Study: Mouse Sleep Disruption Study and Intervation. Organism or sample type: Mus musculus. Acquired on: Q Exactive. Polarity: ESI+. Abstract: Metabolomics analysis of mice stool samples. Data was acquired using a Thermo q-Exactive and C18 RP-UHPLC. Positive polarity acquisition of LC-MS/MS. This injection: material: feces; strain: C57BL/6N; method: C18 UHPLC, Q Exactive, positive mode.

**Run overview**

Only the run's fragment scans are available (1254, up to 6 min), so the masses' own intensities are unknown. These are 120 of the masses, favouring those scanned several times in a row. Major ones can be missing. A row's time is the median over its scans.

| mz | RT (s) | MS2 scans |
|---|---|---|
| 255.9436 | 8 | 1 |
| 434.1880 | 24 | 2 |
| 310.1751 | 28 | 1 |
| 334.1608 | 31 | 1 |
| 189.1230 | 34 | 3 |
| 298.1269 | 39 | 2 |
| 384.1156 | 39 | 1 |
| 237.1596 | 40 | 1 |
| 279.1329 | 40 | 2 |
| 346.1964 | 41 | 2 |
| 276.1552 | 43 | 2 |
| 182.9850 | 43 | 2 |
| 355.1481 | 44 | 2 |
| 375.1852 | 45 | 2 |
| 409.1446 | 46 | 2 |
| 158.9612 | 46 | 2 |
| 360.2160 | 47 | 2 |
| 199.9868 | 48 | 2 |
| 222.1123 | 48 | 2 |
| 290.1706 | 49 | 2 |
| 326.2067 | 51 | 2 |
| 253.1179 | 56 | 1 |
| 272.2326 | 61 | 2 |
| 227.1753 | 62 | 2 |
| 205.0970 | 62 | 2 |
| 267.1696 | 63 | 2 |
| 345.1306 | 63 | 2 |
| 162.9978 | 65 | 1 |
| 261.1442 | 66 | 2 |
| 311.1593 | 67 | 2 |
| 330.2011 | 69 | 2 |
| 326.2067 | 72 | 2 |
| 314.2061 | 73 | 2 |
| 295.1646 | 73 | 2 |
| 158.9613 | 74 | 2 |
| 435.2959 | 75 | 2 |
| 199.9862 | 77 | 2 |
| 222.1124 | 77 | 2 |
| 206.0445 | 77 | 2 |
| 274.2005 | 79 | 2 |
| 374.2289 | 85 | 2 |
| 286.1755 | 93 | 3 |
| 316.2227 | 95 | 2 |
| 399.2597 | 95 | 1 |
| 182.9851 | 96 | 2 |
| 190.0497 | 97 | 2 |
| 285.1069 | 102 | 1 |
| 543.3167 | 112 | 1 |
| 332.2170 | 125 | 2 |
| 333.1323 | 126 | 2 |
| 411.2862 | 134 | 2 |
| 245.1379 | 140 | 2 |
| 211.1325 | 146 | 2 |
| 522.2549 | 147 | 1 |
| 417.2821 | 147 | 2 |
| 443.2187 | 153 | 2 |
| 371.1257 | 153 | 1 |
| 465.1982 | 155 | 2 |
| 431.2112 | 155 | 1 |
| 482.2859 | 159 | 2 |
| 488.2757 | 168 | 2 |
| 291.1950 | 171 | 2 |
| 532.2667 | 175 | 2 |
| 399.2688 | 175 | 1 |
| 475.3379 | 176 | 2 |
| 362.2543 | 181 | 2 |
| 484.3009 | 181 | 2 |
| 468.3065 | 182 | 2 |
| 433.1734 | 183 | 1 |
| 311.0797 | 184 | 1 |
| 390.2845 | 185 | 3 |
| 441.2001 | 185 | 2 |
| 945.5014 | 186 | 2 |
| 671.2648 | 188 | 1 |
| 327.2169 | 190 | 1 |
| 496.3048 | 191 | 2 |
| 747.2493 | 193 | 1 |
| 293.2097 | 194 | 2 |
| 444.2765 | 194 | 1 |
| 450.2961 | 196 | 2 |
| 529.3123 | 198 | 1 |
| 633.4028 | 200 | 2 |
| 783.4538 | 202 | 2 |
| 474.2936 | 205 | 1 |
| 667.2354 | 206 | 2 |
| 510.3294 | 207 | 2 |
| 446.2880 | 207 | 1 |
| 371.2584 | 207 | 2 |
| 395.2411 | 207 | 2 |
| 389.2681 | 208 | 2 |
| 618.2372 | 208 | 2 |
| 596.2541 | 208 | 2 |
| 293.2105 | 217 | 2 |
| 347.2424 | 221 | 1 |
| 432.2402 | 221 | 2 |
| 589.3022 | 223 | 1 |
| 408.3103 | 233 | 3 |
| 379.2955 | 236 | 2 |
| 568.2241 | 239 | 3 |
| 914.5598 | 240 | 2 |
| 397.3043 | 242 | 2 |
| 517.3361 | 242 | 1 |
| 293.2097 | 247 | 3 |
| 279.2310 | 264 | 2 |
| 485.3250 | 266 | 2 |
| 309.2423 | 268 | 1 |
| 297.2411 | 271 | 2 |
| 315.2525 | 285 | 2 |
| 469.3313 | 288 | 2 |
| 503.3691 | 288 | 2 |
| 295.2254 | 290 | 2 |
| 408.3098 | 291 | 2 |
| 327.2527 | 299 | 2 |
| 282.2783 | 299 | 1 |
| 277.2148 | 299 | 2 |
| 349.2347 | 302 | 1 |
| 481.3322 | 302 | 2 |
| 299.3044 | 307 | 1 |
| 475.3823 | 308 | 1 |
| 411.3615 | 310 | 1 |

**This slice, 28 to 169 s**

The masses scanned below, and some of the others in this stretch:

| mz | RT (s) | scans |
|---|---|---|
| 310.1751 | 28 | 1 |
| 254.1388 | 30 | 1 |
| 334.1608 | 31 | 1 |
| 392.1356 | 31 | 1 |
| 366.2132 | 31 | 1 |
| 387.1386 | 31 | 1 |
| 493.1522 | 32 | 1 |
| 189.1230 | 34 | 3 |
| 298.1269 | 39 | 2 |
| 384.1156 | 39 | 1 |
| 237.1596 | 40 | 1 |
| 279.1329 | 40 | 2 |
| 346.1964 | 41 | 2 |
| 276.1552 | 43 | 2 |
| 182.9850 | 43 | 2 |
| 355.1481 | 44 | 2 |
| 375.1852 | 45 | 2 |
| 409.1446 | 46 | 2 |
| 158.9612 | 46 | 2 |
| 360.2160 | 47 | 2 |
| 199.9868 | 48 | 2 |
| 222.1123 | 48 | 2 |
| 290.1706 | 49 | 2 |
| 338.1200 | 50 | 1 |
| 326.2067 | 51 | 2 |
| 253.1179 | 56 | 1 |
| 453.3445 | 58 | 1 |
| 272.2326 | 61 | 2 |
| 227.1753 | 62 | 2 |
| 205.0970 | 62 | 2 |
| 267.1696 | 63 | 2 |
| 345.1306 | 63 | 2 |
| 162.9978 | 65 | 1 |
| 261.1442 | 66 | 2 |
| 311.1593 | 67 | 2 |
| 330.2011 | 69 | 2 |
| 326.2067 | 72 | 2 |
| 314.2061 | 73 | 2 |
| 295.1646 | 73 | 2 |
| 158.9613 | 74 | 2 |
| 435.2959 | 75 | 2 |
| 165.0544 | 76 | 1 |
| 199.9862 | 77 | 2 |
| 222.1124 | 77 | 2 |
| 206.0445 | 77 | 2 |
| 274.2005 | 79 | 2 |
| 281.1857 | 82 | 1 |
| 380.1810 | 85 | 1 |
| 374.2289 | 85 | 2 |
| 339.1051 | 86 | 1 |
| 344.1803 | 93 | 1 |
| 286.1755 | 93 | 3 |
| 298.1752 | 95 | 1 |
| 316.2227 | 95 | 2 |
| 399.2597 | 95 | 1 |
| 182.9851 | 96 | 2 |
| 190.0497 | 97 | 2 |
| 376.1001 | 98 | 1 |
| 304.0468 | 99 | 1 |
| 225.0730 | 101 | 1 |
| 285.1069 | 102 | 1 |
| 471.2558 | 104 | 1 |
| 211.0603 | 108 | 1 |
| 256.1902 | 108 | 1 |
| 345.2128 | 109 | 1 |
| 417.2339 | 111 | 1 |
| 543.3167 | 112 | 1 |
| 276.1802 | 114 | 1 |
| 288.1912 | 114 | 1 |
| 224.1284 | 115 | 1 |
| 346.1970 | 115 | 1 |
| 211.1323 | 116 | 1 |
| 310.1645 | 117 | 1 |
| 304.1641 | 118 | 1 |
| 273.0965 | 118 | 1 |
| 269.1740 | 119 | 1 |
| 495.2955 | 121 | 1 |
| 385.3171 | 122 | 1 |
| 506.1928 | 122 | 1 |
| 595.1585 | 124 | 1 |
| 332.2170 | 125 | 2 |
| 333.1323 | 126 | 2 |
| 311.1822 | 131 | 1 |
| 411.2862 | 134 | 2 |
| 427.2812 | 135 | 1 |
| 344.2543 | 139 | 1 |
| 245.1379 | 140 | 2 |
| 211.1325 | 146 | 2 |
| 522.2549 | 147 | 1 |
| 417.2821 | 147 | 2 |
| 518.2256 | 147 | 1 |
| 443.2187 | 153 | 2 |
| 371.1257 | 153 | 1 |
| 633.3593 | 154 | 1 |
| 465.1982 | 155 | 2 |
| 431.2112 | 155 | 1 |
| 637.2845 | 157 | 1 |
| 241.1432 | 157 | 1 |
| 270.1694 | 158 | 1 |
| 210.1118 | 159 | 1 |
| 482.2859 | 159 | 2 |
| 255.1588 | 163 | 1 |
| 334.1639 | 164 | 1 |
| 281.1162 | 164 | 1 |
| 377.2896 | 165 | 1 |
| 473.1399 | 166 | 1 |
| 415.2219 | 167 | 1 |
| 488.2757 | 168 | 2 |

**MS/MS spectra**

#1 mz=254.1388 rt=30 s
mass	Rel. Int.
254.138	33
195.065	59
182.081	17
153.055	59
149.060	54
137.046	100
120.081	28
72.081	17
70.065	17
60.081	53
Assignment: Ion formula C13H20NO4+; adduct and structure open. Confidence 0.99. Class: Carboxylic acids and derivatives.
Annotated peaks:
254.138 = C13H20NO4+ precursor
195.065 = C10H11O4+ loss of C3H9N
182.081 = C9H12NO3+ loss of C4H8O
153.055 = C8H9O3+
149.060 = C9H9O2+
120.081 = C8H10N+
72.081 = C4H10N+
70.065 = C4H8N+
60.081 = C3H10N+

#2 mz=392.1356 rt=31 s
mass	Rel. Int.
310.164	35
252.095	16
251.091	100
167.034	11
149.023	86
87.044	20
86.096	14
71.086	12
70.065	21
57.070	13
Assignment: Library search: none. Formula: undetermined. By mass alone: 87.044 C4H7O2+, 86.096 C5H12N+, 71.086 C5H11+, 70.065 C4H8N+, 57.070 C4H9+.

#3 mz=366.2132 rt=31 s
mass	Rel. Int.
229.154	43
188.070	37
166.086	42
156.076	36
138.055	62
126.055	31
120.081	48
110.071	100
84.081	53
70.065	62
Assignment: Likely formula C17H27N5O4 ([M+H]+, ion C17H28N5O4+). A better scan would help confirm this. Confidence 0.85.
Candidates for C17H27N5O4 [M+H]+, with the chance of each:
CC(C)CC(N)C(=O)NC(Cc1cnc[nH]1)C(=O)N1CCCC1C(=O)O 0.04
CC(C)CC(NC(=O)C(N)Cc1cnc[nH]1)C(=O)N1CCCC1C(=O)O 0.03
CCC(C)C(NC(=O)C(N)Cc1cnc[nH]1)C(=O)N1CCCC1C(=O)O 0.03
none of these 0.90
Annotated peaks:
229.154 = C11H21N2O3+
188.070 = C11H10NO2+
166.086 = C9H12NO2+
156.076 = C6H10N3O2+
138.055 = C7H8NO2+
126.055 = C6H8NO2+
120.081 = C8H10N+
110.071 = C5H8N3+
84.081 = C5H10N+
70.065 = C4H8N+

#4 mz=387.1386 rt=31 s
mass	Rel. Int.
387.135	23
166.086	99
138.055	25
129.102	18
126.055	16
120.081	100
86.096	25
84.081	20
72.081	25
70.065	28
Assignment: Tentative composition C16H23N2O9+. This spectrum alone may not be enough to confirm it. Confidence 0.55.
Annotated peaks:
387.135 = C16H23N2O9+ precursor
166.086 = C9H12NO2+
138.055 = C7H8NO2+
129.102 = C6H13N2O+
126.055 = C6H8NO2+
120.081 = C8H10N+
86.096 = C5H12N+
84.081 = C5H10N+
72.081 = C4H10N+
70.065 = C4H8N+

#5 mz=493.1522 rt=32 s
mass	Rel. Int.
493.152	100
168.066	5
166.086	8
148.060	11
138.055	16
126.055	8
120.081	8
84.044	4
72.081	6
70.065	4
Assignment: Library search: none. Formula: undetermined. By mass alone: 120.081 C8H10N+, 84.044 C4H6NO+, 72.081 C4H10N+, 70.065 C4H8N+.

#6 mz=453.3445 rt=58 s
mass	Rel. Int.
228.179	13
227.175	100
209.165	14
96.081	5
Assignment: Tentative composition C24H45N4O4+. Confidence 0.74.
Annotated peaks:
227.175 = C12H23N2O2+
209.165 = C12H21N2O+
96.081 = C6H10N+

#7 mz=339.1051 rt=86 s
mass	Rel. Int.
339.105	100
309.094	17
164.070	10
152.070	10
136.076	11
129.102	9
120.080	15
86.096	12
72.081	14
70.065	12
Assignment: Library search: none. Formula candidates: C10H20N4O7P+ 0.08. Mass differences fit CH2O to 309.094. By mass alone: 120.080 C8H10N+, 86.096 C5H12N+, 72.081 C4H10N+, 70.065 C4H8N+.

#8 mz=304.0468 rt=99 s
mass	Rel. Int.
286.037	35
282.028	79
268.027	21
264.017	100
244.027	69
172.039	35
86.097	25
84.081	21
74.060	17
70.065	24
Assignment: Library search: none. Formula: undetermined. Mass differences fit H2O to 286.037, 2 H2O to 268.027, C2H4O2 to 244.027. By mass alone: 86.097 C5H12N+, 84.081 C5H10N+, 74.060 C3H8NO+, 70.065 C4H8N+.

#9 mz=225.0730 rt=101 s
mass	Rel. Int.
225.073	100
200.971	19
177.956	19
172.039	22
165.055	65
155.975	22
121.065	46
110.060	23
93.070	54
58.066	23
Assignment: Likely formula C9H14O5 ([M+Na]+, ion C9H14NaO5+). This ion alone may not settle the call. Confidence 0.73.
Annotated peaks:
225.073 = C9H14NaO5+ precursor
165.055 = C9H9O3+
121.065 = C8H9O+
93.070 = C7H9+

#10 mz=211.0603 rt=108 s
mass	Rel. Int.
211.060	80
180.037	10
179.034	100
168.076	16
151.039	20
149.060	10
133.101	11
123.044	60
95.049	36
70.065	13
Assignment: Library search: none. Formula: undetermined. Mass differences fit CH4O to 179.034, C2H4O2 to 151.039.

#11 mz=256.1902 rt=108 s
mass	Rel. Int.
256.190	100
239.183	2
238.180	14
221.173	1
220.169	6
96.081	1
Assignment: Likely formula C14H25NO3 ([M+H]+, ion C14H26NO3+). Confidence 0.89.
Annotated peaks:
256.190 = C14H26NO3+ precursor
238.180 = C14H24NO2+ loss of H2O
220.169 = C14H22NO+ loss of 2 H2O
96.081 = C6H10N+

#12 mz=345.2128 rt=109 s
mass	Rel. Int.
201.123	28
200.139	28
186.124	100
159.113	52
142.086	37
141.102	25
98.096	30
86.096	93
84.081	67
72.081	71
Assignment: Likely formula C15H28N4O5 ([M+H]+, ion C15H29N4O5+). Confidence 0.95.
Annotated peaks:
201.123 = C9H17N2O3+
200.139 = C9H18N3O2+
186.124 = C8H16N3O2+
159.113 = C7H15N2O2+
142.086 = C7H12NO2+
141.102 = C7H13N2O+
98.096 = C6H12N+
86.096 = C5H12N+
84.081 = C5H10N+
72.081 = C4H10N+

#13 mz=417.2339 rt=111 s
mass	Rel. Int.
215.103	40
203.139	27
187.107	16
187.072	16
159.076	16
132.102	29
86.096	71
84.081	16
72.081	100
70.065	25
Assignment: Likely formula C18H32N4O7 ([M+H]+, ion C18H33N4O7+). Confidence 0.97.
Annotated peaks:
215.103 = C9H15N2O4+
203.139 = C9H19N2O3+
187.107 = C8H15N2O3+
187.072 = C7H11N2O4+
159.076 = C6H11N2O3+
132.102 = C6H14NO2+
86.096 = C5H12N+
84.081 = C5H10N+
72.081 = C4H10N+
70.065 = C4H8N+

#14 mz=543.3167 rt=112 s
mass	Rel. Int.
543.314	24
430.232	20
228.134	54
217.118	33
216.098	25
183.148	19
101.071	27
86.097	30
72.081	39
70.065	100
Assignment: Likely formula C24H42N6O8 ([M+H]+, ion C24H43N6O8+). Confidence 0.93.
Annotated peaks:
543.314 = C24H43N6O8+ precursor
228.134 = C10H18N3O3+
216.098 = C8H14N3O4+
183.148 = C10H19N2O+
101.071 = C4H9N2O+
86.097 = C5H12N+
72.081 = C4H10N+
70.065 = C4H8N+

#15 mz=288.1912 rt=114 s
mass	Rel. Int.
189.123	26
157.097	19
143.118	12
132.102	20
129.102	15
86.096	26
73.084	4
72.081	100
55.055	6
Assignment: Likely formula C13H25N3O4 ([M+H]+, ion C13H26N3O4+). Confidence 1.00. Class: Polypeptides.
Candidates for C13H25N3O4 [M+H]+, with the chance of each:
Val-Gly-Ile, CCC(C)C(NC(=O)CNC(=O)C(N)C(C)C)C(=O)O 0.36
Val-Gly-Leu, CC(C)CC(NC(=O)CNC(=O)C(N)C(C)C)C(=O)O 0.09
none of these 0.55
Annotated peaks:
189.123 = C8H17N2O3+ loss of C5H9NO
157.097 = C7H13N2O2+
143.118 = C7H15N2O+
132.102 = C6H14NO2+
129.102 = C6H13N2O+
86.096 = C5H12N+
72.081 = C4H10N+
55.055 = C4H7+

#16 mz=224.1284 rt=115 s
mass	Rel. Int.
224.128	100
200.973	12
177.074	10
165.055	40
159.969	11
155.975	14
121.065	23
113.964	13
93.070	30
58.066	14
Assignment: Ion formula C12H18NO3+; adduct and structure open. Confidence 1.00.
Annotated peaks:
224.128 = C12H18NO3+ precursor
165.055 = C9H9O3+ loss of C3H9N
121.065 = C8H9O+
93.070 = C7H9+
58.066 = C3H8N+

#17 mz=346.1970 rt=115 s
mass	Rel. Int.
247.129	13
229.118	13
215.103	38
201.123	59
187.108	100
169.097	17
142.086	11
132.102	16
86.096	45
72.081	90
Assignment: Likely formula C15H27N3O6 ([M+H]+, ion C15H28N3O6+). Confidence 0.99. Class: Polypeptides.
Candidates for C15H27N3O6 [M+H]+, with the chance of each:
Val-Asp-Ile, CCC(C)C(NC(=O)C(CC(=O)O)NC(=O)C(N)C(C)C)C(=O)O 0.09
Val-Asp-Leu, CC(C)CC(NC(=O)C(CC(=O)O)NC(=O)C(N)C(C)C)C(=O)O 0.07
none of these 0.84
Annotated peaks:
247.129 = C10H19N2O5+ loss of C5H9NO
229.118 = C10H17N2O4+
215.103 = C9H15N2O4+
201.123 = C9H17N2O3+
187.108 = C8H15N2O3+
169.097 = C8H13N2O2+
142.086 = C7H12NO2+
132.102 = C6H14NO2+
86.096 = C5H12N+
72.081 = C4H10N+

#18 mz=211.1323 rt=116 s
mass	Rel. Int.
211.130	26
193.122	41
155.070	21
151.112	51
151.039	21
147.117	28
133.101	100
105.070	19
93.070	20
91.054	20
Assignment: [M+H]+ of C12H18O3. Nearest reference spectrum Jasmonic acid, CCC=CCC1C(=O)CCC1CC(=O)O; the fit is partial, so an isomer is as likely. Class: Lipids and lipid-like molecules / Fatty Acyls.
Annotated peaks:
193.122 = C12H17O2+ loss of H2O
155.070 = C8H11O3+ loss of C4H8
151.112 = C10H15O+ loss of C2H4O2
147.117 = C11H15+ loss of CH2O2 + H2O
133.101 = C10H13+ loss of C2H6O3
105.070 = C8H9+
93.070 = C7H9+
91.054 = C7H7+

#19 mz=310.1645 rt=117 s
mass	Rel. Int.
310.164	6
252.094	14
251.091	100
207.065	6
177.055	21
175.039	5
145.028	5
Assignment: [M]+, C16H24NO5, c1c(C=CC(=O)OCC[N+](C)(C)C)cc(OC)c(O)c1OC, Sinapine [level 2] Isomers are not excluded.
Annotated peaks:
310.164 = C16H24NO5+ precursor
251.091 = C13H15O5+ loss of C3H9N
207.065 = C11H11O4+

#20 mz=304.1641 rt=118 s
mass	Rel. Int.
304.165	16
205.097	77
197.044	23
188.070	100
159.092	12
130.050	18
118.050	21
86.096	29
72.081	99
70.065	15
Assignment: Level 2: Val-trp | C16H21N3O3 | [M+H]+ | CC(C)C(N)C(=O)NC(Cc1c[nH]c2ccccc12)C(=O)O.
Annotated peaks:
304.165 = C16H22N3O3+ precursor
205.097 = C11H13N2O2+ loss of C5H9NO
188.070 = C11H10NO2+
159.092 = C10H11N2+ tryptophan immonium
86.096 = C5H12N+
72.081 = C4H10N+ valine immonium
70.065 = C4H8N+

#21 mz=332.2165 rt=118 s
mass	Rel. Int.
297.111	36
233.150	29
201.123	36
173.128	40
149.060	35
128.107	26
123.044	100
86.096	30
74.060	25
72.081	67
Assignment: Likely formula C15H29N3O5 ([M+H]+, ion C15H30N3O5+). Confidence 0.99.
Annotated peaks:
233.150 = C10H21N2O4+ loss of C5H9NO
201.123 = C9H17N2O3+
173.128 = C8H17N2O2+
149.060 = C9H9O2+
128.107 = C7H14NO+
123.044 = C7H7O2+
86.096 = C5H12N+
74.060 = C3H8NO+
72.081 = C4H10N+

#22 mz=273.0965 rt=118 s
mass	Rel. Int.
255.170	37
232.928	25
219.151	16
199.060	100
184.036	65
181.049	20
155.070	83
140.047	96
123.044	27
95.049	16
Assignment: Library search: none. Formula: undetermined.

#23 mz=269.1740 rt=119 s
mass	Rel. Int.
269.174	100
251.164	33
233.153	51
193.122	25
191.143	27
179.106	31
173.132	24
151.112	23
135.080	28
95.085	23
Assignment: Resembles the [M+H-H2O]+ spectrum of Dihydroartemisinin (CC1CCC2C(C)C(O)OC3OC4(C)CCC1C32OO4, m/z 267.1591); the precursor differs by +H2. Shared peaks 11, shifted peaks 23. That gives C15H25O4+. Treat the relationship as a lead only.
Annotated peaks:
269.174 = C15H25O4+ precursor
251.164 = C15H23O3+ loss of H2O
233.153 = C15H21O2+ loss of 2 H2O
193.122 = C12H17O2+ loss of C3H8O2
191.143 = C13H19O+ loss of C2H6O3
173.132 = C13H17+
151.112 = C10H15O+
135.080 = C9H11O+
95.085 = C7H11+

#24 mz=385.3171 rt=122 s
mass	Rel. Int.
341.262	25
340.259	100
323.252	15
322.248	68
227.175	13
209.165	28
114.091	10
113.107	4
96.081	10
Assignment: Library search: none. Formula candidates: C20H41N4O3+ 0.41. Mass differences fit C2H7N to 340.259. By mass alone: 96.081 C6H10N+.

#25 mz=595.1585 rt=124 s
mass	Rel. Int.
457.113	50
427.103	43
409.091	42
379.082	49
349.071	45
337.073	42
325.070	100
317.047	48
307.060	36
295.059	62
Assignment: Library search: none. Formula: undetermined.

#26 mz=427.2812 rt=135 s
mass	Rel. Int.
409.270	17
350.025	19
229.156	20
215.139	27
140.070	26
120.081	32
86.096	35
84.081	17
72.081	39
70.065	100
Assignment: Tentative composition C22H39N2O6+. Confidence 0.56.
Annotated peaks:
409.270 = C22H37N2O5+ loss of H2O
229.156 = C11H21N2O3+
215.139 = C10H19N2O3+
140.070 = C7H10NO2+
120.081 = C8H10N+
86.096 = C5H12N+
84.081 = C5H10N+
72.081 = C4H10N+
70.065 = C4H8N+

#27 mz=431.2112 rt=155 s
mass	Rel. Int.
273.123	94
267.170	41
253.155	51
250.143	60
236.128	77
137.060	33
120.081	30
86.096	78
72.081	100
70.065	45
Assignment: Tentative composition C18H31N4O8+. This spectrum alone may not be enough to confirm it. Confidence 0.65.
Candidates for C18H30N4O8 [M+H]+, with the chance of each:
CC(C)C(NC(=O)C(CCC(=O)O)NC(=O)C1CCCN1C(=O)C(N)CO)C(=O)O (in silico) 0.10
none of these 0.90
Annotated peaks:
273.123 = C15H17N2O3+
267.170 = C14H23N2O3+
253.155 = C13H21N2O3+
250.143 = C14H20NO3+
236.128 = C13H18NO3+
137.060 = C8H9O2+
120.081 = C8H10N+
86.096 = C5H12N+
72.081 = C4H10N+
70.065 = C4H8N+

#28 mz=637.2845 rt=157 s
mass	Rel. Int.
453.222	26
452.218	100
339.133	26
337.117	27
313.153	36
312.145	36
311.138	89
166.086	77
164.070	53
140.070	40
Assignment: Likely formula C33H40N4O9 ([M+H]+, ion C33H41N4O9+). Confidence 0.91.
Candidates for C33H40N4O9 [M+H]+, with the chance of each:
CC1=C(CCC(=O)O)C(=Cc2[nH]c(CC3NC(=O)C(C(O)CO)=C3C)c(C)c2CCC(=O)O)N=C1C=C1NC(=O)C(C)=C1CCO (in silico) 0.06
Cc1c(C=O)[nH]c(Cc2[nH]c3c(c2C)C(=O)C(C(=O)O)C3c2[nH]c(CC3NC(=O)C(CO)C3C)c(C)c2CCC(=O)O)c1CCO (in silico) 0.04
none of these 0.90
Annotated peaks:
452.218 = C25H30N3O5+
339.133 = C19H19N2O4+
337.117 = C19H17N2O4+
313.153 = C18H21N2O3+
312.145 = C15H22NO6+
311.138 = C18H19N2O3+
166.086 = C9H12NO2+
164.070 = C9H10NO2+
140.070 = C7H10NO2+

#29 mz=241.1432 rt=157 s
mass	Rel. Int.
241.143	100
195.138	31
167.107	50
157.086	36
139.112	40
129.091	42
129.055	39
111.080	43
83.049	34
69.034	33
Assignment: Likely formula C13H20O4 ([M+H]+, ion C13H21O4+). Confidence 0.89.
Annotated peaks:
241.143 = C13H21O4+ precursor
195.138 = C12H19O2+ loss of CH2O2
167.107 = C10H15O2+ loss of C3H6O2
157.086 = C8H13O3+ loss of C5H8O
139.112 = C9H15O+
129.091 = C7H13O2+
129.055 = C6H9O3+
111.080 = C7H11O+
83.049 = C5H7O+
69.034 = C4H5O+

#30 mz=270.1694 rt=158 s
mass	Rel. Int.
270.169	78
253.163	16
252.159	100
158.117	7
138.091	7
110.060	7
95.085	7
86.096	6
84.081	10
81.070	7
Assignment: Ion formula C14H24NO4+; adduct and structure open. Confidence 0.99.
Annotated peaks:
270.169 = C14H24NO4+ precursor
252.159 = C14H22NO3+ loss of H2O
158.117 = C8H16NO2+
138.091 = C8H12NO+
110.060 = C6H8NO+
95.085 = C7H11+
86.096 = C5H12N+
84.081 = C5H10N+
81.070 = C6H9+

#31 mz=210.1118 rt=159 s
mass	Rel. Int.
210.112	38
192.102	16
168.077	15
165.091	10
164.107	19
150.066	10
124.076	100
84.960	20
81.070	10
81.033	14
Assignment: Ion formula C11H16NO3+; adduct and structure open. Confidence 0.99.
Annotated peaks:
210.112 = C11H16NO3+ precursor
192.102 = C11H14NO2+ loss of H2O
168.077 = C9H12O3+•
165.091 = C10H13O2+ loss of CH3NO
164.107 = C10H14NO+ loss of CH2O2
124.076 = C7H10NO+ loss of C4H6O2
81.070 = C6H9+
81.033 = C5H5O+

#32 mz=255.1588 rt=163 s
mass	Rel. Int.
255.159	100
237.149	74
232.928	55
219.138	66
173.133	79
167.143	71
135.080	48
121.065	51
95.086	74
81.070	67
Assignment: Level 4: C14H23O4+.
Annotated peaks:
255.159 = C14H23O4+ precursor
237.149 = C14H21O3+ loss of H2O
219.138 = C14H19O2+ loss of 2 H2O
173.133 = C13H17+
167.143 = C11H19O+ loss of C3H4O3
135.080 = C9H11O+
121.065 = C8H9O+
95.086 = C7H11+
81.070 = C6H9+

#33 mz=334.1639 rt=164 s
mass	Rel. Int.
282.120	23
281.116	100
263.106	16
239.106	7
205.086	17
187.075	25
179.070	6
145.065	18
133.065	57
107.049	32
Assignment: Likely formula C18H20O5 ([M+NH4]+, ion C18H24NO5+). Confidence 0.97.
Annotated peaks:
281.116 = C18H17O3+ loss of 2 H2O + NH3
263.106 = C18H15O2+
239.106 = C16H15O2+
205.086 = C12H13O3+
187.075 = C12H11O2+
179.070 = C10H11O3+
145.065 = C10H9O+
133.065 = C9H9O+
107.049 = C7H7O+

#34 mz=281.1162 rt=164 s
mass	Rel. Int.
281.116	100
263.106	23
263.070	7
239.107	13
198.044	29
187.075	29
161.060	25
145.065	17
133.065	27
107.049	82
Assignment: Comes out with scan 33, and the two masses fit one molecule, C18H20O5, as [M+NH4]+ there and [M+H-2H2O]+ here. The ion is then C18H17O3+.
Annotated peaks:
281.116 = C18H17O3+ precursor
263.106 = C18H15O2+ loss of H2O
239.107 = C16H15O2+ loss of C2H2O
187.075 = C12H11O2+ loss of C6H6O
161.060 = C10H9O2+
145.065 = C10H9O+
133.065 = C9H9O+
107.049 = C7H7O+

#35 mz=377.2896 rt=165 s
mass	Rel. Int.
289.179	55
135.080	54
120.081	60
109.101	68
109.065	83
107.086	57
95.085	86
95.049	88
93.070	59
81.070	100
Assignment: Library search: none. Formula: undetermined. By mass alone: 120.081 C8H10N+, 109.101 C8H13+, 107.086 C8H11+, 95.085 C7H11+, 93.070 C7H9+, 81.070 C6H9+.

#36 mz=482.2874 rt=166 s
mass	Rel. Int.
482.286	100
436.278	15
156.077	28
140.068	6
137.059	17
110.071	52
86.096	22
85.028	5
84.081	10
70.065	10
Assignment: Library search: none. Formula candidates: C24H40N3O7+ 0.12. By mass alone: 86.096 C5H12N+, 85.028 C4H5O2+, 84.081 C5H10N+, 70.065 C4H8N+.

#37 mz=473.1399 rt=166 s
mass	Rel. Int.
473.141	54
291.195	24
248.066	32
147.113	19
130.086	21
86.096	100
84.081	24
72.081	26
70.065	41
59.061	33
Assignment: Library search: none. Formula: undetermined. By mass alone: 86.096 C5H12N+, 84.081 C5H10N+, 72.081 C4H10N+, 70.065 C4H8N+, 59.061 C2H7N2+.

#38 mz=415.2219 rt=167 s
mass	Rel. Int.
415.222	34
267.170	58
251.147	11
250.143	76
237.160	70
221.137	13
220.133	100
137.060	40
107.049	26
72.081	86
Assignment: Likely formula C23H30N2O5 ([M+H]+, ion C23H31N2O5+). Confidence 1.00. Class: Phenols.
Candidates for C23H30N2O5 [M+H]+, with the chance of each:
COc1cc(CCC(=O)NCCCCNC(=O)CCc2ccc(O)cc2)ccc1O (in silico) 0.21
none of these 0.79
Annotated peaks:
415.222 = C23H31N2O5+ precursor
267.170 = C14H23N2O3+
250.143 = C14H20NO3+
237.160 = C13H21N2O2+
220.133 = C13H18NO2+
137.060 = C8H9O2+
107.049 = C7H7O+
72.081 = C4H10N+

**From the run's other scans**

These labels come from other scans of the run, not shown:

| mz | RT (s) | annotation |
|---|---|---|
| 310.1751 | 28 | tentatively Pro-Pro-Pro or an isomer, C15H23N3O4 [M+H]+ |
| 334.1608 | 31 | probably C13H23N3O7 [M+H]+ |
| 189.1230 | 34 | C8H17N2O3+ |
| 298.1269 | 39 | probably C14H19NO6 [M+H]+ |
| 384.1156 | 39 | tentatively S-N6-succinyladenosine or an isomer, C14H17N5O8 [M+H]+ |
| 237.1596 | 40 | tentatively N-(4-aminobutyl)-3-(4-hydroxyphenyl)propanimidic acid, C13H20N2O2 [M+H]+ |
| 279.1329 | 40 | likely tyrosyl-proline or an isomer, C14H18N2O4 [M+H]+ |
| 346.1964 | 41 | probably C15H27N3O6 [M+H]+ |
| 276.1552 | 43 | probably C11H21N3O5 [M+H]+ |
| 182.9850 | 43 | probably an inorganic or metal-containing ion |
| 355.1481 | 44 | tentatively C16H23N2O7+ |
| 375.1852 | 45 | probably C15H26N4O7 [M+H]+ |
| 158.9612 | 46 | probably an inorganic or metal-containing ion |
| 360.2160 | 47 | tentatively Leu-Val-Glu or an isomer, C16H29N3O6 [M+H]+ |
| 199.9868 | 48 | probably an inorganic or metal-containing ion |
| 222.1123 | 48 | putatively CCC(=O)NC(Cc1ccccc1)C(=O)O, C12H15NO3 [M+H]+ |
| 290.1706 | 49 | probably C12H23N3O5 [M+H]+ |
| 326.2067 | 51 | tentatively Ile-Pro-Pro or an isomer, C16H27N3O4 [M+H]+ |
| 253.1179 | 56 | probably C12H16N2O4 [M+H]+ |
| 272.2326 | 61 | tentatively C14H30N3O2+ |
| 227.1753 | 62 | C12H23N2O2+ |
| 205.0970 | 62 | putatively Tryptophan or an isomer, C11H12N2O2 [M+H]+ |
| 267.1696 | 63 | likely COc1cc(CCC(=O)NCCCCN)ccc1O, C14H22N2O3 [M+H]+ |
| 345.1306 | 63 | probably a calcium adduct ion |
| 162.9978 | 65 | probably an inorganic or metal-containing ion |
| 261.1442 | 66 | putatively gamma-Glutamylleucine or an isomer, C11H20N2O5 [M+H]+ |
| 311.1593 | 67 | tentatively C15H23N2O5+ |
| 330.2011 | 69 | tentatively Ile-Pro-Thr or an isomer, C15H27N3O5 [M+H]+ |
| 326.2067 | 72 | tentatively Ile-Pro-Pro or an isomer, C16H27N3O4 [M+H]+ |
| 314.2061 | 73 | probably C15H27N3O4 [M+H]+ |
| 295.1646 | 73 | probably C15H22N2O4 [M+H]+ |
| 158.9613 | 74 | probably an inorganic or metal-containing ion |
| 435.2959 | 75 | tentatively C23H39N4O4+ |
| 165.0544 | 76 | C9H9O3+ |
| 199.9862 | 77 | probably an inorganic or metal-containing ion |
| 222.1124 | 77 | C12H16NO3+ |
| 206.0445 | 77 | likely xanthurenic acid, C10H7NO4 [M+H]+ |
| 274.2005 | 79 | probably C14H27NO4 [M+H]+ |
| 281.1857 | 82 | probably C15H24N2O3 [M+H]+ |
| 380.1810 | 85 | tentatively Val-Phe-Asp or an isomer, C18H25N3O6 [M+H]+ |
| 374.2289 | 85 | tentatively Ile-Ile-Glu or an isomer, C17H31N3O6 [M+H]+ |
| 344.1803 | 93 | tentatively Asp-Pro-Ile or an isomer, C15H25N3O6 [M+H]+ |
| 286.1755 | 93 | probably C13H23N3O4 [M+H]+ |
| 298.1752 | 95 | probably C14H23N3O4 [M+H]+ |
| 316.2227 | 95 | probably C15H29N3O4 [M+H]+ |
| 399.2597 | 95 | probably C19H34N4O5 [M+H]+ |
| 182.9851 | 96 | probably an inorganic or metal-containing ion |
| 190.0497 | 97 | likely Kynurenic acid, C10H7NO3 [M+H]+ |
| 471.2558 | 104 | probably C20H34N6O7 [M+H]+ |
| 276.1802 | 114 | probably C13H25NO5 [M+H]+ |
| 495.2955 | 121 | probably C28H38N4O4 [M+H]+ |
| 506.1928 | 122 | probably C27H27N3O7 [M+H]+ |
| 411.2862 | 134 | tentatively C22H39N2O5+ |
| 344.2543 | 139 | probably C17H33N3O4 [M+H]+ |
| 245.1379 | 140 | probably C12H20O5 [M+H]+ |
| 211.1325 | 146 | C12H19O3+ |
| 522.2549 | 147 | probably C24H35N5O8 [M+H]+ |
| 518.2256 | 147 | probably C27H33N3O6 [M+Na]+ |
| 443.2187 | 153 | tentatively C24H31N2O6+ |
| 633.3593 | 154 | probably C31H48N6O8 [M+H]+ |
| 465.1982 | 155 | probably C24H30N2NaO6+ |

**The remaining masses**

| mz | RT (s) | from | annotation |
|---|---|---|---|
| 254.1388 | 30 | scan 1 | C13H20NO4+ |
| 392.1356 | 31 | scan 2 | no label |
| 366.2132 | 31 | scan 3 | probably C17H27N5O4 [M+H]+ |
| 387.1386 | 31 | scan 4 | tentatively C16H23N2O9+ |
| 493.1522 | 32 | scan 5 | no label |
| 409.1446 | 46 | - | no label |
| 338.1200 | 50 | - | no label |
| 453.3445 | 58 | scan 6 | tentatively C24H45N4O4+ |
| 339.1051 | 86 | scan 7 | no label |
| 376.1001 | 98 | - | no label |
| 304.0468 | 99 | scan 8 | no label |
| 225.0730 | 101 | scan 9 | probably C9H14O5 [M+Na]+ |
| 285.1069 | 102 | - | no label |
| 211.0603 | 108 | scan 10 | no label |
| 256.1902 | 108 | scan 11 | probably C14H25NO3 [M+H]+ |
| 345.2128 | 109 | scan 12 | probably C15H28N4O5 [M+H]+ |
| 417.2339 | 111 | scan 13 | probably C18H32N4O7 [M+H]+ |
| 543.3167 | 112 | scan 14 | probably C24H42N6O8 [M+H]+ |
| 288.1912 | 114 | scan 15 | probably C13H25N3O4 [M+H]+ |
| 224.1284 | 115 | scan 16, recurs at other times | C12H18NO3+ (perhaps background, or a peak's tail) |
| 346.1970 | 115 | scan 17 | probably C15H27N3O6 [M+H]+ |
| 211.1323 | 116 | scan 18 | tentatively Jasmonic acid or an isomer, C12H18O3 [M+H]+ |
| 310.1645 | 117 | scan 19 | putatively Sinapine, C16H24NO5 [M]+ |
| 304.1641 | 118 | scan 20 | putatively Val-trp, C16H21N3O3 [M+H]+ |
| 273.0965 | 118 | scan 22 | no label |
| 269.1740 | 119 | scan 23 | C15H25O4+ |
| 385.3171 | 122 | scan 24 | no label |
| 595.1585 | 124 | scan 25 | no label |
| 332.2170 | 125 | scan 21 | probably C15H29N3O5 [M+H]+ |
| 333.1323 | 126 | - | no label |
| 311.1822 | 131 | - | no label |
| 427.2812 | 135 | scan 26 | tentatively C22H39N2O6+ |
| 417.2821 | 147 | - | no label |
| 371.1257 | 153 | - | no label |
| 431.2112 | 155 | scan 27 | tentatively C18H31N4O8+ |
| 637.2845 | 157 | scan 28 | probably C33H40N4O9 [M+H]+ |
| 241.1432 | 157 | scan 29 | probably C13H20O4 [M+H]+ |
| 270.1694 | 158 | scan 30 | C14H24NO4+ |
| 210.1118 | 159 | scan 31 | C11H16NO3+ |
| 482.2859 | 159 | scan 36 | no label |
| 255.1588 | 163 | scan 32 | C14H23O4+ |
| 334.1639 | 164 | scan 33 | probably C18H20O5 [M+NH4]+ |
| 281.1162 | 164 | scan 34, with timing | probably [M+H-2H2O]+ of the molecule that gives 334.1639 (C18H20O5) |
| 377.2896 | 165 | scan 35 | no label |
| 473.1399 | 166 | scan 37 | no label |
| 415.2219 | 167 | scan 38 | probably C23H30N2O5 [M+H]+ |
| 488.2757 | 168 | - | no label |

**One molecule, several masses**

- At 164 s, 2 masses probably come from one molecule, C18H20O5: 334.1639 [M+NH4]+ and 281.1162 [M+H-2H2O]+.